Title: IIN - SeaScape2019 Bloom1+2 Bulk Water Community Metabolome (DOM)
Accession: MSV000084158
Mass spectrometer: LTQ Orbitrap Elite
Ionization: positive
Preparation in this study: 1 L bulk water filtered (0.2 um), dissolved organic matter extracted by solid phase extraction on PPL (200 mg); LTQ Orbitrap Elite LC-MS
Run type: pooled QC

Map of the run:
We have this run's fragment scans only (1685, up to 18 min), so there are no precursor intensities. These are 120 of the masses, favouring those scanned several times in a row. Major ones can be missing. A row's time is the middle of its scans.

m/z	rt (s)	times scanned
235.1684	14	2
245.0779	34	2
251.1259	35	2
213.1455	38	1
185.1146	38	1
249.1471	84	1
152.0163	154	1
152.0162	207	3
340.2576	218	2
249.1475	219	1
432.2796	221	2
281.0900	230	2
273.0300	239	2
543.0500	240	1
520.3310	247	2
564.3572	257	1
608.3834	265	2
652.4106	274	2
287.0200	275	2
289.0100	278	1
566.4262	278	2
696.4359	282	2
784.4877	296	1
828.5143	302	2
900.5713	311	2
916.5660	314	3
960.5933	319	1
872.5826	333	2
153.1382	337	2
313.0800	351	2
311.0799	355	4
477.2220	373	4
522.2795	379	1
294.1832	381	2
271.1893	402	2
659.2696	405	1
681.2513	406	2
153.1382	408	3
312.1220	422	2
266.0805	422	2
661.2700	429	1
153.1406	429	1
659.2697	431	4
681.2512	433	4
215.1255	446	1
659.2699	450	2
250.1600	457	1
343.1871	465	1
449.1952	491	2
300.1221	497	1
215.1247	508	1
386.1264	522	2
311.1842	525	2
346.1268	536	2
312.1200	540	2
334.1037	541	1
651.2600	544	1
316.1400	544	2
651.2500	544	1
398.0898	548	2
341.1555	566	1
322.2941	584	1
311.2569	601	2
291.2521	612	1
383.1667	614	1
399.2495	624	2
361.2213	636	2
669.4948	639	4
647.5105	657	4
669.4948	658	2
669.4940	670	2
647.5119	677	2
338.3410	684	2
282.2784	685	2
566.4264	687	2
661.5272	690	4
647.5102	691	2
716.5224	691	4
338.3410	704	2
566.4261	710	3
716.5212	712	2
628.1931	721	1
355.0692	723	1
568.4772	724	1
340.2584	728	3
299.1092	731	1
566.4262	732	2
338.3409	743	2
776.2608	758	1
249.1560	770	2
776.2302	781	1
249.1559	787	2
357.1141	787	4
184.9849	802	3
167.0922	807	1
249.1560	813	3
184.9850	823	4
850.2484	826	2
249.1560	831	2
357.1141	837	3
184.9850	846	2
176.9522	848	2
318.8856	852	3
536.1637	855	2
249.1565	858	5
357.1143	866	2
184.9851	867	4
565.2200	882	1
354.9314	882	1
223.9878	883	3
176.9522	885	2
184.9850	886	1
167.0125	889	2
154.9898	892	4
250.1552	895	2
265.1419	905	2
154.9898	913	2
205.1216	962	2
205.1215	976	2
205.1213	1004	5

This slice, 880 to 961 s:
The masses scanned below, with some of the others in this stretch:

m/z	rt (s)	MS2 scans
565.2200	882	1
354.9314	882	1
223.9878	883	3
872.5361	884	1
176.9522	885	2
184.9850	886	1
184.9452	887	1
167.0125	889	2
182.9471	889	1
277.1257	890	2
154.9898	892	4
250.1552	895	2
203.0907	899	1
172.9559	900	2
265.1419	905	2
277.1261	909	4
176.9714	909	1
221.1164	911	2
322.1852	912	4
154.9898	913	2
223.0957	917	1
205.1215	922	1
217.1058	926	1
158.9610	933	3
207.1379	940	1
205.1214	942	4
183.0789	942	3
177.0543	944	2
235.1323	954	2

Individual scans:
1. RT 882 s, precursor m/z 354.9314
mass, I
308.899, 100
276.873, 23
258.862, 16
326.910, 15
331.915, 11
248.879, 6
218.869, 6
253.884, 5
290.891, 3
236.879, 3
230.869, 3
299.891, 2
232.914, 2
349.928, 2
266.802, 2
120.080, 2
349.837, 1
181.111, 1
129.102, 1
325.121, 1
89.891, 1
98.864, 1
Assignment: Likely inorganic or metal-containing ion.

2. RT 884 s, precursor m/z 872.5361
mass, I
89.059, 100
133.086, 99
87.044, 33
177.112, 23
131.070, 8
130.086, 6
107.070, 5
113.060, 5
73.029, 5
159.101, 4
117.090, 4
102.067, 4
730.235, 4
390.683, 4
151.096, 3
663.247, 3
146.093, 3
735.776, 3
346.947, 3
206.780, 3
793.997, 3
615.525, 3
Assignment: [M+NH4]+ of C38H78O20, probably OCCOCCOCCOCCOCCOCCOCCOCCOCCOCCOCCOCCOCCOCCOCCOCCOCCOCCOCCO. Likely class: Organooxygen compounds.
Peak formulas, by exact mass:
  177.112: C8H17O4+
  159.101: C8H15O3+
  133.086: C6H13O3+
  131.070: C6H11O3+
  117.090: C6H13O2+
  113.060: C6H9O2+
  107.070: C4H11O3+
  89.059: C4H9O2+
  87.044: C4H7O2+
  73.029: C3H5O2+
Candidates for C38H78O20 [M+NH4]+, with the chance of each:
  OCCOCCOCCOCCOCCOCCOCCOCCOCCOCCOCCOCCOCCOCCOCCOCCOCCOCCOCCO, p=0.72
  something else, p=0.28

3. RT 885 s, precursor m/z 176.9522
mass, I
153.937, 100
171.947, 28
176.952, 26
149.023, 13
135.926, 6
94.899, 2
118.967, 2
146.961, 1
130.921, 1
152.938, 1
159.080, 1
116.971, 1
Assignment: Likely inorganic or metal-containing ion.

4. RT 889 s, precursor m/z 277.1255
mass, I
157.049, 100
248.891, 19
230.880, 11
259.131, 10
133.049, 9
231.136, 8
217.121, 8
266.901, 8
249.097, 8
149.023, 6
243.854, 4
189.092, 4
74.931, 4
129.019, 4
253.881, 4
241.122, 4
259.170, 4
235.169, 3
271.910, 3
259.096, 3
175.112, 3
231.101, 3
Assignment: [M+H]+ of C12H20O7; probably Triethyl citrate, CCOC(=O)CC(O)(CC(=O)OCC)C(=O)OCC or a near isomer.
Peak formulas, by exact mass:
  249.097: C10H17O7+ (C2H4 lost)
  157.049: C7H9O4+ (C5H12O3 lost)
  149.023: C8H5O3+
  133.049: C5H9O4+ (C7H12O3 lost)
  129.019: C5H5O4+ (C7H16O3 lost)
Candidates for C12H20O7 [M+H]+, with the chance of each:
  Triethyl citrate, CCOC(=O)CC(O)(CC(=O)OCC)C(=O)OCC, p=0.29
  diethyl 3-hydroxy-3-(2-methoxyacetyl)pentanedioate, CCOC(=O)CC(O)(CC(=O)OCC)C(=O)COC, p=0.03
  something else, p=0.68

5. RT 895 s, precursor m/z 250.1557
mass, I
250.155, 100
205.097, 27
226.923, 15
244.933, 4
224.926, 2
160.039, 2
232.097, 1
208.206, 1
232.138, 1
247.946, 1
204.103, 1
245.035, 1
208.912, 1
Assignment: Tentatively Amidantel, COCC(=O)Nc1ccc(N=C(C)N(C)C)cc1 (C13H19N3O2, [M+H]+).
Peak formulas, by exact mass:
  250.155: C13H20N3O2+ (precursor)
  205.097: C11H13N2O2+ (C2H7N lost)
Candidates for C13H19N3O2 [M+H]+, with the chance of each:
  Amidantel, COCC(=O)Nc1ccc(N=C(C)N(C)C)cc1, p=0.57
  something else, p=0.43

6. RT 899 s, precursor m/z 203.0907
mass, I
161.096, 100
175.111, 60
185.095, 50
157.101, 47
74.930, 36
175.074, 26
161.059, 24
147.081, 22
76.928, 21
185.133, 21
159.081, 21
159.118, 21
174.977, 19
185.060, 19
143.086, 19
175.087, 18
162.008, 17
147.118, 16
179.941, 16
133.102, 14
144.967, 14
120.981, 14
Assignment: Fragments with one fitting formula: 143.086 C11H11+, 133.102 C10H13+.

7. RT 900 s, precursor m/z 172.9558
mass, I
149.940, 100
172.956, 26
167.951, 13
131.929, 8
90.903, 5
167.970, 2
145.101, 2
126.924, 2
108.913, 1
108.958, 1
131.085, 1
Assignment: Likely inorganic or metal-containing ion.

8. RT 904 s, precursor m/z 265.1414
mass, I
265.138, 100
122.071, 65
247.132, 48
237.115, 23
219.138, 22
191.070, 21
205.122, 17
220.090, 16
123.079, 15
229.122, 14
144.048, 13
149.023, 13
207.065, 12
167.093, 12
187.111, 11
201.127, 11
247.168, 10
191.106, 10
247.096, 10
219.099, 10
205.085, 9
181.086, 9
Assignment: Precursor loses H2O to 247.132, CH2O2 to 219.138, C2H4O2 to 205.122, CH2O2 + H2O to 201.127.

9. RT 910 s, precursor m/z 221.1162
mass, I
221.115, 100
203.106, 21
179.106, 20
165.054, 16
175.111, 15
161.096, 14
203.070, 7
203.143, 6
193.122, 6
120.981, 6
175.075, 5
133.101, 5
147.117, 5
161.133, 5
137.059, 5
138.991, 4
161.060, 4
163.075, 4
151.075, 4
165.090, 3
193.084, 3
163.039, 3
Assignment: Ion formula C13H17O3+; adduct and structure open.
Peak formulas, by exact mass:
  221.115: C13H17O3+ (precursor)
  203.106: C13H15O2+ (H2O lost)
  193.122: C12H17O2+ (CO lost)
  193.084: C11H13O3+ (C2H4 lost)
  179.106: C11H15O2+ (C2H2O lost)
  175.111: C12H15O+ (CH2O2 lost)
  175.075: C11H11O2+ (C2H6O lost)
  165.090: C10H13O2+ (C3H4O lost)
  165.054: C9H9O3+ (C4H8 lost)
  163.075: C10H11O2+ (C3H6O lost)
  163.039: C9H7O3+ (C4H10 lost)
  161.096: C11H13O+ (C2H4O2 lost)
  161.060: C10H9O2+ (C3H8O lost)
  151.075: C9H11O2+ (C4H6O lost)
  147.117: C11H15+ (C2H2O3 lost)
  137.059: C8H9O2+ (C5H8O lost)
  133.101: C10H13+ (C3H4O3 lost)

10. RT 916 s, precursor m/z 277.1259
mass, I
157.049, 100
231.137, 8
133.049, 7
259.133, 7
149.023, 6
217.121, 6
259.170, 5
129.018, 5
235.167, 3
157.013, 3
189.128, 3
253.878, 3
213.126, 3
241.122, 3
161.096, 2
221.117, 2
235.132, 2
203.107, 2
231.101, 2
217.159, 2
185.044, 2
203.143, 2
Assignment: [M+H]+ of C12H20O7; probably Triethyl citrate, CCOC(=O)CC(O)(CC(=O)OCC)C(=O)OCC or a near isomer.
Peak formulas, by exact mass:
  157.049: C7H9O4+ (C5H12O3 lost)
  149.023: C8H5O3+
  133.049: C5H9O4+ (C7H12O3 lost)
  129.018: C5H5O4+ (C7H16O3 lost)
Candidates for C12H20O7 [M+H]+, with the chance of each:
  Triethyl citrate, CCOC(=O)CC(O)(CC(=O)OCC)C(=O)OCC, p=0.30
  diethyl 3-hydroxy-3-(2-methoxyacetyl)pentanedioate, CCOC(=O)CC(O)(CC(=O)OCC)C(=O)COC, p=0.03
  something else, p=0.67

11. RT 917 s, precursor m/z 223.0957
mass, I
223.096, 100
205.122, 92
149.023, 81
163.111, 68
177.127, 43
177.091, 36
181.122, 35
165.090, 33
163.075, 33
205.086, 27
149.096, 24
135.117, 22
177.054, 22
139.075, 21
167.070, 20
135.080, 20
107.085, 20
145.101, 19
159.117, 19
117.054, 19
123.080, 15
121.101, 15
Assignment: Ion C12H15O4+, likely [M+H]+ of C12H14O4; structure open.
Peak formulas, by exact mass:
  223.096: C12H15O4+ (precursor)
  205.086: C12H13O3+ (H2O lost)
  177.091: C11H13O2+ (CH2O2 lost)
  177.054: C10H9O3+ (C2H6O lost)
  167.070: C9H11O3+ (C3H4O lost)
  165.090: C10H13O2+ (C2H2O2 lost)
  163.075: C10H11O2+ (C2H4O2 lost)
  149.096: C10H13O+ (C2H2O3 lost)
  149.023: C8H5O3+ (C4H10O lost)
  145.101: C11H13+ (CH2O4 lost)
  139.075: C8H11O2+ (C4H4O2 lost)
  135.117: C10H15+ (C2O4 lost)
  135.080: C9H11O+ (C3H4O3 lost)
  123.080: C8H11O+ (C4H4O3 lost)
  121.101: C9H13+ (C3H2O4 lost)
  117.054: C5H9O3+ (C7H6O lost)
  107.085: C8H11+ (C4H4O4 lost)
Candidates for C12H14O4 [M+H]+, with the chance of each:
  Diethyl phthalate, CCOC(=O)c1ccccc1C(=O)OCC, p=0.13
  Monobutyl phthalate, CCCCOC(=O)c1ccccc1C(=O)O, p=0.06
  something else, p=0.81

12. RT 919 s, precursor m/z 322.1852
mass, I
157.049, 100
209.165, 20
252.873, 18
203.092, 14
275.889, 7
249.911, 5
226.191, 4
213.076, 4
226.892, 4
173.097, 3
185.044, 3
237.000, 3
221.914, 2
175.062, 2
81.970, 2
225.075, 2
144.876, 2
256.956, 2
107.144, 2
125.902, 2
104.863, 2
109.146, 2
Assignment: Tentative composition C14H28NO7+. This spectrum alone may not be enough to confirm it.
Peak formulas, by exact mass:
  203.092: C9H15O5+ (C5H13NO2 lost)
  157.049: C7H9O4+

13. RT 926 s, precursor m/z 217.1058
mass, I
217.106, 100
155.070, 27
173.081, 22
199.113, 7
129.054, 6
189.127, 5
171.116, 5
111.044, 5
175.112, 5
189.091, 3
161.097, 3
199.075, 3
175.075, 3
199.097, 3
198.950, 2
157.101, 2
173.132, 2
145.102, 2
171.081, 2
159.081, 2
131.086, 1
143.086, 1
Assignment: Tentative composition C9H14N4NaO+.

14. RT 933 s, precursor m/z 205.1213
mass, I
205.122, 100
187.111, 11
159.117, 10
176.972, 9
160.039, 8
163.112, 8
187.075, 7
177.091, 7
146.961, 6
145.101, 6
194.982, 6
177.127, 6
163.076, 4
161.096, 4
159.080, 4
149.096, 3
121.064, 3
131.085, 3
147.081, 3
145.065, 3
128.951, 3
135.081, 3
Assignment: Ion formula C13H17O2+; adduct and structure open.
Peak formulas, by exact mass:
  205.122: C13H17O2+ (precursor)
  187.111: C13H15O+ (H2O lost)
  177.127: C12H17O+ (CO lost)
  177.091: C11H13O2+ (C2H4 lost)
  163.112: C11H15O+ (C2H2O lost)
  163.076: C10H11O2+ (C3H6 lost)
  161.096: C11H13O+ (C2H4O lost)
  159.117: C12H15+ (CH2O2 lost)
  159.080: C11H11O+ (C2H6O lost)
  149.096: C10H13O+ (C3H4O lost)
  147.081: C10H11O+ (C3H6O lost)
  145.101: C11H13+ (C2H4O2 lost)
  145.065: C10H9O+ (C3H8O lost)
  135.081: C9H11O+ (C4H6O lost)
  131.085: C10H11+ (C3H6O2 lost)
  121.064: C8H9O+ (C5H8O lost)

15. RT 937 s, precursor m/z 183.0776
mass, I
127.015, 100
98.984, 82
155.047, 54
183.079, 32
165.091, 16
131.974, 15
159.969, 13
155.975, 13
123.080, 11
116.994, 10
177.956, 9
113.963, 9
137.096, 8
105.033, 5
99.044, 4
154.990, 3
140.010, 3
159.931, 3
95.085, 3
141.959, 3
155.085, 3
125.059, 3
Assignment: Tentatively Triethyl phosphate, CCOP(=O)(OCC)OCC (C6H15O4P, [M+H]+). Likely class: Organic phosphoric acids and derivatives.
Peak formulas, by exact mass:
  183.079: C6H16O4P+ (precursor)
  155.047: C4H12O4P+ (C2H4 lost)
  127.015: C2H8O4P+ (C4H8 lost)
  98.984: H4O4P+ (C6H12 lost)
Candidates for C6H15O4P [M+H]+, with the chance of each:
  Triethyl phosphate, CCOP(=O)(OCC)OCC, p=0.70
  something else, p=0.30

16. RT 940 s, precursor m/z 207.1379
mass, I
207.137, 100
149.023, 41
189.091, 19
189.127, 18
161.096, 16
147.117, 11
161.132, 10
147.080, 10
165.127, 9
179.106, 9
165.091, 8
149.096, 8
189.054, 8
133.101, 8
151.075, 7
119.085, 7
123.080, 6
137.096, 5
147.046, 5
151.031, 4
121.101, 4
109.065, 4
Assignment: Ion formula C13H19O2+; adduct and structure open.
Peak formulas, by exact mass:
  207.137: C13H19O2+ (precursor)
  189.127: C13H17O+ (H2O lost)
  179.106: C11H15O2+ (C2H4 lost)
  165.127: C11H17O+ (C2H2O lost)
  165.091: C10H13O2+ (C3H6 lost)
  161.132: C12H17+ (CH2O2 lost)
  161.096: C11H13O+ (C2H6O lost)
  151.075: C9H11O2+ (C4H8 lost)
  149.096: C10H13O+ (C3H6O lost)
  147.117: C11H15+ (C2H4O2 lost)
  147.080: C10H11O+ (C3H8O lost)
  137.096: C9H13O+ (C4H6O lost)
  133.101: C10H13+ (C3H6O2 lost)
  123.080: C8H11O+ (C5H8O lost)
  121.101: C9H13+ (C4H6O2 lost)
  119.085: C9H11+ (C4H8O2 lost)
  109.065: C7H9O+ (C6H10O lost)

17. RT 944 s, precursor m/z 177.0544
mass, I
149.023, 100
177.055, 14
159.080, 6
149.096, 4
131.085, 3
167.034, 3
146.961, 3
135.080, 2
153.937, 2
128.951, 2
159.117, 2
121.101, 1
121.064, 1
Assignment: Tentative composition C10H9O3+.
Peak formulas, by exact mass:
  177.055: C10H9O3+ (precursor)
  149.023: C8H5O3+ (C2H4 lost)
Candidates for C10H10O4 [M+H-H2O]+, with the chance of each:
  Monoethyl phthalate, CCOC(=O)c1ccccc1C(=O)O, p=0.12
  something else, p=0.88

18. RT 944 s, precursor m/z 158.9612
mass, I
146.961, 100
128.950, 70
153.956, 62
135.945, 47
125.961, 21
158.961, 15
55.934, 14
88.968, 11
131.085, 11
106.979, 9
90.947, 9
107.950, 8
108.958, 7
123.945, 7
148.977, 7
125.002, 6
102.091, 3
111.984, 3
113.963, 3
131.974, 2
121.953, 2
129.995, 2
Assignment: Likely inorganic or metal-containing ion.

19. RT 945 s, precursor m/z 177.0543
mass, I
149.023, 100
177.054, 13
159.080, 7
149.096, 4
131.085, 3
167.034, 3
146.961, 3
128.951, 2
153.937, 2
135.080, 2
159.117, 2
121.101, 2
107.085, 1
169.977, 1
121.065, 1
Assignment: Tentative composition C10H9O3+.
Peak formulas, by exact mass:
  177.054: C10H9O3+ (precursor)
  149.023: C8H5O3+ (C2H4 lost)
Candidates for C10H10O4 [M+H-H2O]+, with the chance of each:
  Monoethyl phthalate, CCOC(=O)c1ccccc1C(=O)O, p=0.12
  something else, p=0.88

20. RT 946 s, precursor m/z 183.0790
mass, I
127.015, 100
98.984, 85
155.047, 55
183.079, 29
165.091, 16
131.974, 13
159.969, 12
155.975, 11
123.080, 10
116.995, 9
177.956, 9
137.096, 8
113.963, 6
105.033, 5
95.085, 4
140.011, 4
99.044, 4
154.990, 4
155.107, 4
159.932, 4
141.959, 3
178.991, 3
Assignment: Tentative composition C13H11O+. This spectrum alone may not be enough to confirm it. Much of the strong signal is not assigned to this ion.

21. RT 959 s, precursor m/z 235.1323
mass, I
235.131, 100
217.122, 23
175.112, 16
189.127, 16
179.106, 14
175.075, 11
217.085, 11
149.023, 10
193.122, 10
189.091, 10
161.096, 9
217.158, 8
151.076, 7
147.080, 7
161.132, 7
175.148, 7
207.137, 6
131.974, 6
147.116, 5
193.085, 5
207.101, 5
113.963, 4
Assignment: Tentative composition C14H19O3+. A better scan would help confirm this.
Peak formulas, by exact mass:
  235.131: C14H19O3+ (precursor)
  217.122: C14H17O2+ (H2O lost)
  207.137: C13H19O2+ (CO lost)
  207.101: C12H15O3+ (C2H4 lost)
  193.122: C12H17O2+ (C2H2O lost)
  193.085: C11H13O3+ (C3H6 lost)
  189.127: C13H17O+ (CH2O2 lost)
  189.091: C12H13O2+ (C2H6O lost)
  179.106: C11H15O2+ (C3H4O lost)
  175.112: C12H15O+ (C2H4O2 lost)
  175.075: C11H11O2+ (C3H8O lost)
  161.132: C12H17+ (C2H2O3 lost)
  161.096: C11H13O+ (C3H6O2 lost)
  151.076: C9H11O2+ (C5H8O lost)
  149.023: C8H5O3+ (C6H14 lost)
  147.116: C11H15+ (C3H4O3 lost)
  147.080: C10H11O+ (C4H8O2 lost)

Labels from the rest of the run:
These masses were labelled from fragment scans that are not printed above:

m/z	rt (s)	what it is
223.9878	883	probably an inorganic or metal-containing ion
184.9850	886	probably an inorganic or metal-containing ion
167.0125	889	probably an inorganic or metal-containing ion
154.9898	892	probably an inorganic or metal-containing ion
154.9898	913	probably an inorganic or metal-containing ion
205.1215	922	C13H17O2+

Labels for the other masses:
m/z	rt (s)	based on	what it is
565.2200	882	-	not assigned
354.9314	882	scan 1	probably an inorganic or metal-containing ion
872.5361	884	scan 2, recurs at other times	likely OCCOCCOCCOCCOCCOCCOCCOCCOCCOCCOCCOCCOCCOCCOCCOCCOCCOCCOCCO, C38H78O20 [M+NH4]+, usually a lab contaminant (perhaps background, or a peak's tail)
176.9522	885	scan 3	probably an inorganic or metal-containing ion
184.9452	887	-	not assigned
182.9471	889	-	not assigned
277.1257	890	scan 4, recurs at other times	likely Triethyl citrate or an isomer, C12H20O7 [M+H]+, usually a lab contaminant (perhaps background, or a peak's tail)
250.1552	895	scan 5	tentatively Amidantel, C13H19N3O2 [M+H]+
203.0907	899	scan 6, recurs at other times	not assigned (perhaps background, or a peak's tail)
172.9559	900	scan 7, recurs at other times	probably an inorganic or metal-containing ion (perhaps background, or a peak's tail)
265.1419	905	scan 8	not assigned
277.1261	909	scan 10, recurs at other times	likely Triethyl citrate or an isomer, C12H20O7 [M+H]+, usually a lab contaminant (perhaps background, or a peak's tail)
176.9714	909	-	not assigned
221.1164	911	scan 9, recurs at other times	C13H17O3+ (perhaps background, or a peak's tail)
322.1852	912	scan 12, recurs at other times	tentatively C14H28NO7+ (perhaps background, or a peak's tail)
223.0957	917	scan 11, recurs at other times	probably C12H14O4 [M+H]+ (perhaps background, or a peak's tail)
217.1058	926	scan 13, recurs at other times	tentatively C9H14N4NaO+ (perhaps background, or a peak's tail)
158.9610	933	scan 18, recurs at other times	probably an inorganic or metal-containing ion (perhaps background, or a peak's tail)
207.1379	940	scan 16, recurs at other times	C13H19O2+ (perhaps background, or a peak's tail)
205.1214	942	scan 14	C13H17O2+
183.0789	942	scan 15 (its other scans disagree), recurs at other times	tentatively Triethyl phosphate, C6H15O4P [M+H]+, usually a lab contaminant (perhaps background, or a peak's tail)
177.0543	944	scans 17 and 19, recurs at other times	tentatively C10H9O3+ (perhaps background, or a peak's tail)
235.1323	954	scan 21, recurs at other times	tentatively C14H19O3+ (perhaps background, or a peak's tail)